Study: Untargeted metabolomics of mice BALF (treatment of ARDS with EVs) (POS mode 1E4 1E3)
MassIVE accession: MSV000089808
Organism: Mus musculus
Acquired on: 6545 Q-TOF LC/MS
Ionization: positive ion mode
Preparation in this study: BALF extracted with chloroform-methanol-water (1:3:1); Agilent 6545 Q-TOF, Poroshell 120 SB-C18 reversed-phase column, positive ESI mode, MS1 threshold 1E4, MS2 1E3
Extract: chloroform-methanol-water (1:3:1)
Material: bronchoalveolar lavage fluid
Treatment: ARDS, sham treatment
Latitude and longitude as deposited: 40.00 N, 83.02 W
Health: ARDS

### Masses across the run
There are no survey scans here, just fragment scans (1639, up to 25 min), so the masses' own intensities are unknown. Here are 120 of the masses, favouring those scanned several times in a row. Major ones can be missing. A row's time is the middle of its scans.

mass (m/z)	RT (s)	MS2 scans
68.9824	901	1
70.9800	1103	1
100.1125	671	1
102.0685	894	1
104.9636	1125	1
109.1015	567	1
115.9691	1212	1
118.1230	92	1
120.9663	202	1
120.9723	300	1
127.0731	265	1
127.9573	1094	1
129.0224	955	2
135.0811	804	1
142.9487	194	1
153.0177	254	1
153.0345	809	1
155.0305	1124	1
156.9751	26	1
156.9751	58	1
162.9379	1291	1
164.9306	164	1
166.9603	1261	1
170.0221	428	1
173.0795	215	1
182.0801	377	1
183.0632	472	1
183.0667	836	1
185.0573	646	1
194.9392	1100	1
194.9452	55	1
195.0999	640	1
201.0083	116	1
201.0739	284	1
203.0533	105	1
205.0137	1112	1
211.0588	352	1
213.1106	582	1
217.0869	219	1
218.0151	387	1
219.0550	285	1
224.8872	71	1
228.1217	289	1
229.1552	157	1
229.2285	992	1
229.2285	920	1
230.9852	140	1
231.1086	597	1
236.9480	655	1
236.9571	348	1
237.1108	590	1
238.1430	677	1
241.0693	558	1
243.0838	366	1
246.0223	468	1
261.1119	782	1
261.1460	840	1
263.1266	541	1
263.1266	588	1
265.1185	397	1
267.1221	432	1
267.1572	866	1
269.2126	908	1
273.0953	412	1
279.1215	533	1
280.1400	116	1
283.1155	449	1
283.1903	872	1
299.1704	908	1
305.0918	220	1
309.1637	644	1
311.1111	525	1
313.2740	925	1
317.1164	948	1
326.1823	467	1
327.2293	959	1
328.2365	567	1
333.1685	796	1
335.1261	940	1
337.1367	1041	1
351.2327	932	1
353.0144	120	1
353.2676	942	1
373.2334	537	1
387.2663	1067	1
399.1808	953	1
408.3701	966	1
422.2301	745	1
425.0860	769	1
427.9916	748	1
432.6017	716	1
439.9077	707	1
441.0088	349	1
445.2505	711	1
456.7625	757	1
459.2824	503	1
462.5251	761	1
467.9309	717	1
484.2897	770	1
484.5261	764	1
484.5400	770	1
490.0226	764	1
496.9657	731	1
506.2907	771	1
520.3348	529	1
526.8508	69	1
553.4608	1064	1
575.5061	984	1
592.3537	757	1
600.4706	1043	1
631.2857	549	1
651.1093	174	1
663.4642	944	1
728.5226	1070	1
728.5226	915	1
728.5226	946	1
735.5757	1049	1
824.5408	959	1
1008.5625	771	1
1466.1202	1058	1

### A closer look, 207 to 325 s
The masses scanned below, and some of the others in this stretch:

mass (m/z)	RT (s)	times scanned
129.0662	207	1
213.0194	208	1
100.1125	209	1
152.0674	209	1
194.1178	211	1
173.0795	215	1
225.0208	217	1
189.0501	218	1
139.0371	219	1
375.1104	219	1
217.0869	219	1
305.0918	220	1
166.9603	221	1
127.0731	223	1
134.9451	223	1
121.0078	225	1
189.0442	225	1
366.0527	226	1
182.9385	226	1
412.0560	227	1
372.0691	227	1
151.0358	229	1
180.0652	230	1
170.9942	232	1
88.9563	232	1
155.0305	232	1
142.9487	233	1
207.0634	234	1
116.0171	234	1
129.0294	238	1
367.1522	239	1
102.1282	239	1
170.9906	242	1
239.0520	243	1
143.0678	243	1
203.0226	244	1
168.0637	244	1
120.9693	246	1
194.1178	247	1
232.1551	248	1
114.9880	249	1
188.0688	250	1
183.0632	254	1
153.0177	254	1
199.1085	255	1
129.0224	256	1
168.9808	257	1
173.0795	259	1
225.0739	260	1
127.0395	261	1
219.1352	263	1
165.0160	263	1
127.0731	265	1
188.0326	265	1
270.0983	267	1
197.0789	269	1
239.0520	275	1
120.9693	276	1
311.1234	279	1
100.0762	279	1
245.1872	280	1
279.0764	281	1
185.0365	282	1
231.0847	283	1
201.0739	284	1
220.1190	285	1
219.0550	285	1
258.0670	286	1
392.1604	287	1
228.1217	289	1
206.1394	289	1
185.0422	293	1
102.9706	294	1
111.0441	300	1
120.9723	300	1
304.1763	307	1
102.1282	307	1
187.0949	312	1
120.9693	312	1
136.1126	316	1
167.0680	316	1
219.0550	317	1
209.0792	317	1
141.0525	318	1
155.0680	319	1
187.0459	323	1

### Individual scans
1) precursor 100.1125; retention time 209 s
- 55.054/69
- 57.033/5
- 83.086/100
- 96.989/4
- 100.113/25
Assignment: Ion formula C6H14N+; adduct and structure open. Estimated probability 0.92. Likely class: Organonitrogen compounds.

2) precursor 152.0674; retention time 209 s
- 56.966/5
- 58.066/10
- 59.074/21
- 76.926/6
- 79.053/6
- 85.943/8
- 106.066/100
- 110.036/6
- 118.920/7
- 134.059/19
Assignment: Unassigned.

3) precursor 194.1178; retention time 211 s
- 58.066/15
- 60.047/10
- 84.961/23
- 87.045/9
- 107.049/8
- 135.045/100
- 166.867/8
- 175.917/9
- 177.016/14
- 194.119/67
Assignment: Ion formula C11H16NO2+; adduct and structure open. Estimated probability 1.00.
Chance of each structure for C11H16NO2 [M]+: (4-carboxyphenyl)methyl-trimethylazanium, C[N+](C)(C)Cc1ccc(C(=O)O)cc1 (0.52) | (3-carboxyphenyl)methyl-trimethylazanium, C[N+](C)(C)Cc1cccc(C(=O)O)c1 (0.05) | not listed (0.43)

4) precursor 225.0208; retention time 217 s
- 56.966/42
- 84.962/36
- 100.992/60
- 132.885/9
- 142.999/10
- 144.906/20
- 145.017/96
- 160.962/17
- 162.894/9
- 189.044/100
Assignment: Likely metal adduct ion. Estimated probability 0.62.

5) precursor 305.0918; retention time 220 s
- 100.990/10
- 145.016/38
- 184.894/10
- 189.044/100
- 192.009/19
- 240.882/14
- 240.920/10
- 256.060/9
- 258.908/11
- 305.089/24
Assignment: Ranked ion formulas (unconfirmed): C11H18N2O6P+, score 0.08.

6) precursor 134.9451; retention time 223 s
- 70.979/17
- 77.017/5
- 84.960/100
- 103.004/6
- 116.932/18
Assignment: Likely inorganic or metal-containing ion. Estimated probability 0.80.

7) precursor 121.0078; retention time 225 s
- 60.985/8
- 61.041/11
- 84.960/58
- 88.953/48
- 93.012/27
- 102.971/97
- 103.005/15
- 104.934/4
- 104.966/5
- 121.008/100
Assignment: Likely inorganic or metal-containing ion. Estimated probability 0.80.

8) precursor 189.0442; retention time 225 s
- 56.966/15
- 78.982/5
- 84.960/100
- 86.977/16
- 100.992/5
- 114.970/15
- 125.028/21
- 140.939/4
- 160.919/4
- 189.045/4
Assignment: Reads as calcium adduct ion (CaC6H13O4+). Estimated probability 0.72.

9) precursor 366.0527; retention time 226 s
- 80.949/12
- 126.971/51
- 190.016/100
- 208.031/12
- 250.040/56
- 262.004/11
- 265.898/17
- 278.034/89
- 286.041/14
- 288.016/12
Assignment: Ranked ion formulas (unconfirmed): C12H16NO10S+, score 0.10.

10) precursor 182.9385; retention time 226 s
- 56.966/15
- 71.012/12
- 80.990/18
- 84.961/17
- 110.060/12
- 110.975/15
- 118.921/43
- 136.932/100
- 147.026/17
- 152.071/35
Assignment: Losses from the precursor: CH2O2 to 136.932. Ion formula C5H2ClNaO2P+; adduct and structure open. This scan alone may not settle the call. Some main peaks are unassigned, so the spectrum may be mixed.

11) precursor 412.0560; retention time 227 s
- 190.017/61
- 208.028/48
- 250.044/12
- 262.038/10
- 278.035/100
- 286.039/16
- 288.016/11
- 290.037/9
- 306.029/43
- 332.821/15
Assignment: Ranked ion formulas (unconfirmed): C13H18NO12S+, score 0.34.

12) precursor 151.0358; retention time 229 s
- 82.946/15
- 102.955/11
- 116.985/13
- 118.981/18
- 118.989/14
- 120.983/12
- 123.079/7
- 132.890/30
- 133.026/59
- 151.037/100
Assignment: Losses from the precursor: H2O to 133.026.

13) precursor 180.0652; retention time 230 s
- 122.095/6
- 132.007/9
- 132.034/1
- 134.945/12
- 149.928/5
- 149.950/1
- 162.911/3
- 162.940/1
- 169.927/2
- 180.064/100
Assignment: Tentative composition C7H11NNaO3+. Another ion of the same compound would help confirm this.

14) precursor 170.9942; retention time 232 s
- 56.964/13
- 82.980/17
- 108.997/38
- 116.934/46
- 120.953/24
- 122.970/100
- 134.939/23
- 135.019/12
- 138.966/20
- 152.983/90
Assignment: Likely inorganic or metal-containing ion. Estimated probability 0.80.

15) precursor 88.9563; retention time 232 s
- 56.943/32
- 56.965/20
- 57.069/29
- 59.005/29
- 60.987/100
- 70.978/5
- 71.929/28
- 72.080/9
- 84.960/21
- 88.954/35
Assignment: Likely inorganic or metal-containing ion. Estimated probability 0.80.

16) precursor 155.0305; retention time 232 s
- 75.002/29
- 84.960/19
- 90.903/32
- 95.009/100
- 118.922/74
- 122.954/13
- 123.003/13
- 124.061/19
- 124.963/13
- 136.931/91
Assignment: Likely inorganic or metal-containing ion. This scan alone may not settle the call. Estimated probability 0.78.

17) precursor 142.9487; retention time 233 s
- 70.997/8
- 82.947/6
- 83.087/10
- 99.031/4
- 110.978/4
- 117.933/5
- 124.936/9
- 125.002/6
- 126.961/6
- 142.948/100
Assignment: Not annotated.

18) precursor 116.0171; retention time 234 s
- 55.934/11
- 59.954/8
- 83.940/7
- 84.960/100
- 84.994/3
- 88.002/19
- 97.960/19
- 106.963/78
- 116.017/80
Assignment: Tentative composition C4H6NOS+. Some main peaks are unassigned, so the spectrum may be mixed.

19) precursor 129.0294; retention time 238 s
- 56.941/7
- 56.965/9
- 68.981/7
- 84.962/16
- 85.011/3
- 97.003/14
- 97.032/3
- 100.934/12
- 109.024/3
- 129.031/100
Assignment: Likely inorganic or metal-containing ion. This scan alone may not settle the call. Estimated probability 0.75.

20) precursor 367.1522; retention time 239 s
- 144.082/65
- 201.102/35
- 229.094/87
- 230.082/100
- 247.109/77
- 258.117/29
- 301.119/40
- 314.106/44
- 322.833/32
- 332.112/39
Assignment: Ranked ion formulas (unconfirmed): C17H23N2O7+, score 0.61. Top candidate: [M+H]+ of C17H22N2O7.

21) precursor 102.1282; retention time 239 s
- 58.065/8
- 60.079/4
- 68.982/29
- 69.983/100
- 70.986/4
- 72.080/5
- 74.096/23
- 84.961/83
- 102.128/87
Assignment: Losses from the precursor: C2H4 to 74.096. Ion C6H16N+, likely [M+H]+ of C6H15N; structure open. Some main peaks are unassigned, so the spectrum may be mixed.

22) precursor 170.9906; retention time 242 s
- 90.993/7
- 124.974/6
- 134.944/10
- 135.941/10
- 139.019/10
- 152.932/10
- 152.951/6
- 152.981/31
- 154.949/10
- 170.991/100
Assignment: Losses from the precursor: H2O to 152.981. Ion formula C4H4NaO6+; adduct and structure open. This scan alone may not settle the call.

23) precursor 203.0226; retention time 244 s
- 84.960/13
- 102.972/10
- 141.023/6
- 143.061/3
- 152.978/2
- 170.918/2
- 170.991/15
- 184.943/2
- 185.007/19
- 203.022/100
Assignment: Likely inorganic or metal-containing ion. This scan alone may not settle the call. Estimated probability 0.78.

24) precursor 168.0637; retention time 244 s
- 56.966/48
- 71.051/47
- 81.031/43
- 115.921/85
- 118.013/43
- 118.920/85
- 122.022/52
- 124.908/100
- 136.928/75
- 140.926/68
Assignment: Losses from the precursor: C2H6O to 122.022. Ion formula C6H11NNaO3+; adduct and structure open. Another ion of the same compound would help confirm this. Some main peaks are unassigned, so the spectrum may be mixed.

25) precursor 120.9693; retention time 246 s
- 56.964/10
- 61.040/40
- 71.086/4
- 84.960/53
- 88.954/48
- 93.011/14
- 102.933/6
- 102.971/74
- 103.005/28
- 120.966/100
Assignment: Likely inorganic or metal-containing ion. Estimated probability 0.80.

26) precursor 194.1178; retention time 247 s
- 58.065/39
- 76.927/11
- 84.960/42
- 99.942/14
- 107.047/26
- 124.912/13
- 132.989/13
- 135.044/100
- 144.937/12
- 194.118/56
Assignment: Losses from the precursor: C3H9N to 135.044. Ion C11H16NO2+, likely [M+H]+ of C11H15NO2; structure open.

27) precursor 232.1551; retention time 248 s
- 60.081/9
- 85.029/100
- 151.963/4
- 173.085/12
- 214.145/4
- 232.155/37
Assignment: Ion formula C11H22NO4+; adduct and structure open. Estimated probability 1.00.

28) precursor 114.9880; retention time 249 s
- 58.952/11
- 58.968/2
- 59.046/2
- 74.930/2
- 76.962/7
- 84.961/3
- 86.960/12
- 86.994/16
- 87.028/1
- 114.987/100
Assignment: Likely inorganic or metal-containing ion. Estimated probability 0.80.

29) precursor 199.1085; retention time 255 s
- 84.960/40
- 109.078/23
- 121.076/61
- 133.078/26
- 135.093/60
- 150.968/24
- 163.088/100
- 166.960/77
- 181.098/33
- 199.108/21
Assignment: Losses from the precursor: H2O to 181.098, 2 H2O to 163.088, CH2O2 + H2O to 135.093. Ion C9H15N2O3+, likely [M+H]+ of C9H14N2O3; structure open. Estimated probability 0.78.

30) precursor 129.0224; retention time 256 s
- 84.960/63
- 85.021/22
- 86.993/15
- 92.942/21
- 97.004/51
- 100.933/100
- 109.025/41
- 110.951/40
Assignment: Likely inorganic or metal-containing ion. Estimated probability 0.80.

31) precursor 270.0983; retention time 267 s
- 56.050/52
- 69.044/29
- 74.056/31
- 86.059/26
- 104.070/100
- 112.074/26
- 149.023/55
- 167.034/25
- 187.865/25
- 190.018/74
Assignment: Tentative composition C12H16NO6+. Estimated probability 0.52.

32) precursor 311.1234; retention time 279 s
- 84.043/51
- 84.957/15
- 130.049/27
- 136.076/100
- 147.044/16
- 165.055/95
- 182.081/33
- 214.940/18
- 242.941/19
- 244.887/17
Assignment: Losses from the precursor: C5H7NO3 to 182.081. Likely Glutamyltyrosine, NC(CCC(=O)NC(Cc1ccc(O)cc1)C(=O)O)C(=O)O or a close isomer (C14H18N2O6, [M+H]+). Estimated probability 0.74.
Chance of each structure for C14H18N2O6 [M+H]+: Glutamyltyrosine, NC(CCC(=O)NC(Cc1ccc(O)cc1)C(=O)O)C(=O)O (0.45) | alpha-Glutamyl-Tyrosine, NC(CCC(=O)O)C(=O)NC(Cc1ccc(O)cc1)C(=O)O (0.11) | tyrosylglutamic acid, NC(Cc1ccc(O)cc1)C(=O)NC(CCC(=O)O)C(=O)O (0.05) | not listed (0.39)

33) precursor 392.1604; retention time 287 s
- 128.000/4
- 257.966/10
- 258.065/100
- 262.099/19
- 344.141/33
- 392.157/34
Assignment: Ranked ion formulas (unconfirmed): C22H22N3O4+, score 0.10.

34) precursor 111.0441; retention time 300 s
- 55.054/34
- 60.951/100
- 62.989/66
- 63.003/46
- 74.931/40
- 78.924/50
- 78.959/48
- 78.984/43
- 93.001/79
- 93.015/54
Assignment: Tentative composition C6H7O2+. Some main peaks are unassigned, so the spectrum may be mixed.

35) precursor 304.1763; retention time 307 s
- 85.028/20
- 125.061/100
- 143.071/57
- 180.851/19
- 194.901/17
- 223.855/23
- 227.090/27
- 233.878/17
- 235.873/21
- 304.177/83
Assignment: Ion formula C14H26NO6+; adduct and structure open. Estimated probability 0.92.

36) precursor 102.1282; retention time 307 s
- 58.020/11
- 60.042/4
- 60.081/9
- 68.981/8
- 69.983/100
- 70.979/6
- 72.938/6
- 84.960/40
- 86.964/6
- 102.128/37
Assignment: Ion formula C6H16N+; adduct and structure open. Some main peaks are unassigned, so the spectrum may be mixed.

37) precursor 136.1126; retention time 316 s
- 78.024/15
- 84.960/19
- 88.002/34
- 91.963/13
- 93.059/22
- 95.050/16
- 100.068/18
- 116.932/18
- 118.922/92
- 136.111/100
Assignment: Tentative composition C9H14N+. Some main peaks are unassigned, so the spectrum may be mixed.

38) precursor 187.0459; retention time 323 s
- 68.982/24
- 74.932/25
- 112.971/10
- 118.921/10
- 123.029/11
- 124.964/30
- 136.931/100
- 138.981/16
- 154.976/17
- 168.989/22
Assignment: Losses from the precursor: CH2O2 + H2O to 123.029.

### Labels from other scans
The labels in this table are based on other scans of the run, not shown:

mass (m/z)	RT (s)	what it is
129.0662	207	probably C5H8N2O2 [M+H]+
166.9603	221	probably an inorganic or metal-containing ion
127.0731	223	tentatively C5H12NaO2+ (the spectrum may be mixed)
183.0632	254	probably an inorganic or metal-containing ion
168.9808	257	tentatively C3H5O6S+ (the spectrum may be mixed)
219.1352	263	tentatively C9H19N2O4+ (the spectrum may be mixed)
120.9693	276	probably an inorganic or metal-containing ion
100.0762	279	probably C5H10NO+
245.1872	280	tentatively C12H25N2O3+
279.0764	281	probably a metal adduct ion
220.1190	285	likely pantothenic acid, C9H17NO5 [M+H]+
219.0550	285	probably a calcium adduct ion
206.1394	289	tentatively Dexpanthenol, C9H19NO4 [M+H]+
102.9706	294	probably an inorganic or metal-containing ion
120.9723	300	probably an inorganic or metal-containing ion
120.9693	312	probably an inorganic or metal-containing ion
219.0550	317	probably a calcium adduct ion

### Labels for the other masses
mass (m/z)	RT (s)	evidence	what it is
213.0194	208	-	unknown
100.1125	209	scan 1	C6H14N+
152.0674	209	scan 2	unknown
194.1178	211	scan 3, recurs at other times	C11H16NO2+ (perhaps background, or a peak's tail)
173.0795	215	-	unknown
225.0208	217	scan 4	probably a metal adduct ion
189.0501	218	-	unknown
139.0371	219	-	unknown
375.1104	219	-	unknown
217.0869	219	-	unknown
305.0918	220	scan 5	unknown
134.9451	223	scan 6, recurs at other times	probably an inorganic or metal-containing ion (perhaps background, or a peak's tail)
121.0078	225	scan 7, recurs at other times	probably an inorganic or metal-containing ion (perhaps background, or a peak's tail)
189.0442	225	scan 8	probably a calcium adduct ion
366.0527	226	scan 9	unknown
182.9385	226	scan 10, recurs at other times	probably C5H2ClNaO2P+ (the spectrum may be mixed) (perhaps background, or a peak's tail)
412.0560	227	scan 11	unknown
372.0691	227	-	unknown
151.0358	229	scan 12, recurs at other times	unknown (perhaps background, or a peak's tail)
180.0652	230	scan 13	tentatively C7H11NNaO3+
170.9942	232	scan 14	probably an inorganic or metal-containing ion
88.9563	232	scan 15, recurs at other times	probably an inorganic or metal-containing ion (perhaps background, or a peak's tail)
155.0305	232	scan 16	probably an inorganic or metal-containing ion
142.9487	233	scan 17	unknown
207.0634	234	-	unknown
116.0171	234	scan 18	tentatively C4H6NOS+ (the spectrum may be mixed)
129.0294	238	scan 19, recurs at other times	probably an inorganic or metal-containing ion (perhaps background, or a peak's tail)
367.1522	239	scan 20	unknown
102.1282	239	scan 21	probably C6H15N [M+H]+ (the spectrum may be mixed)
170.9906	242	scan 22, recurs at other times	probably C4H4NaO6+ (perhaps background, or a peak's tail)
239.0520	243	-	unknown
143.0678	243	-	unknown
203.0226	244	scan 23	probably an inorganic or metal-containing ion
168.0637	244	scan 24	probably C6H11NNaO3+ (the spectrum may be mixed)
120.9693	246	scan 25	probably an inorganic or metal-containing ion
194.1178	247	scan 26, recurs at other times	probably C11H15NO2 [M+H]+ (perhaps background, or a peak's tail)
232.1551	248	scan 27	C11H22NO4+
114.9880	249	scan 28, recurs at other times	probably an inorganic or metal-containing ion (perhaps background, or a peak's tail)
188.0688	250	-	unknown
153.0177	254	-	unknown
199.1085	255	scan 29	probably C9H14N2O3 [M+H]+
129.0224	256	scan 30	probably an inorganic or metal-containing ion
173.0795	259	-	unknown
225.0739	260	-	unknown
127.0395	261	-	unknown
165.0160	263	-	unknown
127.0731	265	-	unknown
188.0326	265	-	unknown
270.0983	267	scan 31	tentatively C12H16NO6+
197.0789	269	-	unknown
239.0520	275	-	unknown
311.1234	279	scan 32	likely Glutamyltyrosine or an isomer, C14H18N2O6 [M+H]+
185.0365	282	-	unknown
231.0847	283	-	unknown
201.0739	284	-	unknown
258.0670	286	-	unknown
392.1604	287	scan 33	unknown
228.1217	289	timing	probably [M+Na]+ of the molecule that gives 206.1394 (tentatively Dexpanthenol)
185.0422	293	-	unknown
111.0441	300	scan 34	tentatively C6H7O2+ (the spectrum may be mixed)
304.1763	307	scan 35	C14H26NO6+
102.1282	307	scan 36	probably C6H16N+ (the spectrum may be mixed)
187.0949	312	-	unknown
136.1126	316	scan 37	tentatively C9H14N+ (the spectrum may be mixed)
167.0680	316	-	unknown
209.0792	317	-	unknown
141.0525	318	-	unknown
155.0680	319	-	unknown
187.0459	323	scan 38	unknown

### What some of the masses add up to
- At 289 s, 2 masses probably come from one molecule, tentatively Dexpanthenol (C9H19NO4): 206.1394 [M+H]+ and 228.1217 [M+Na]+.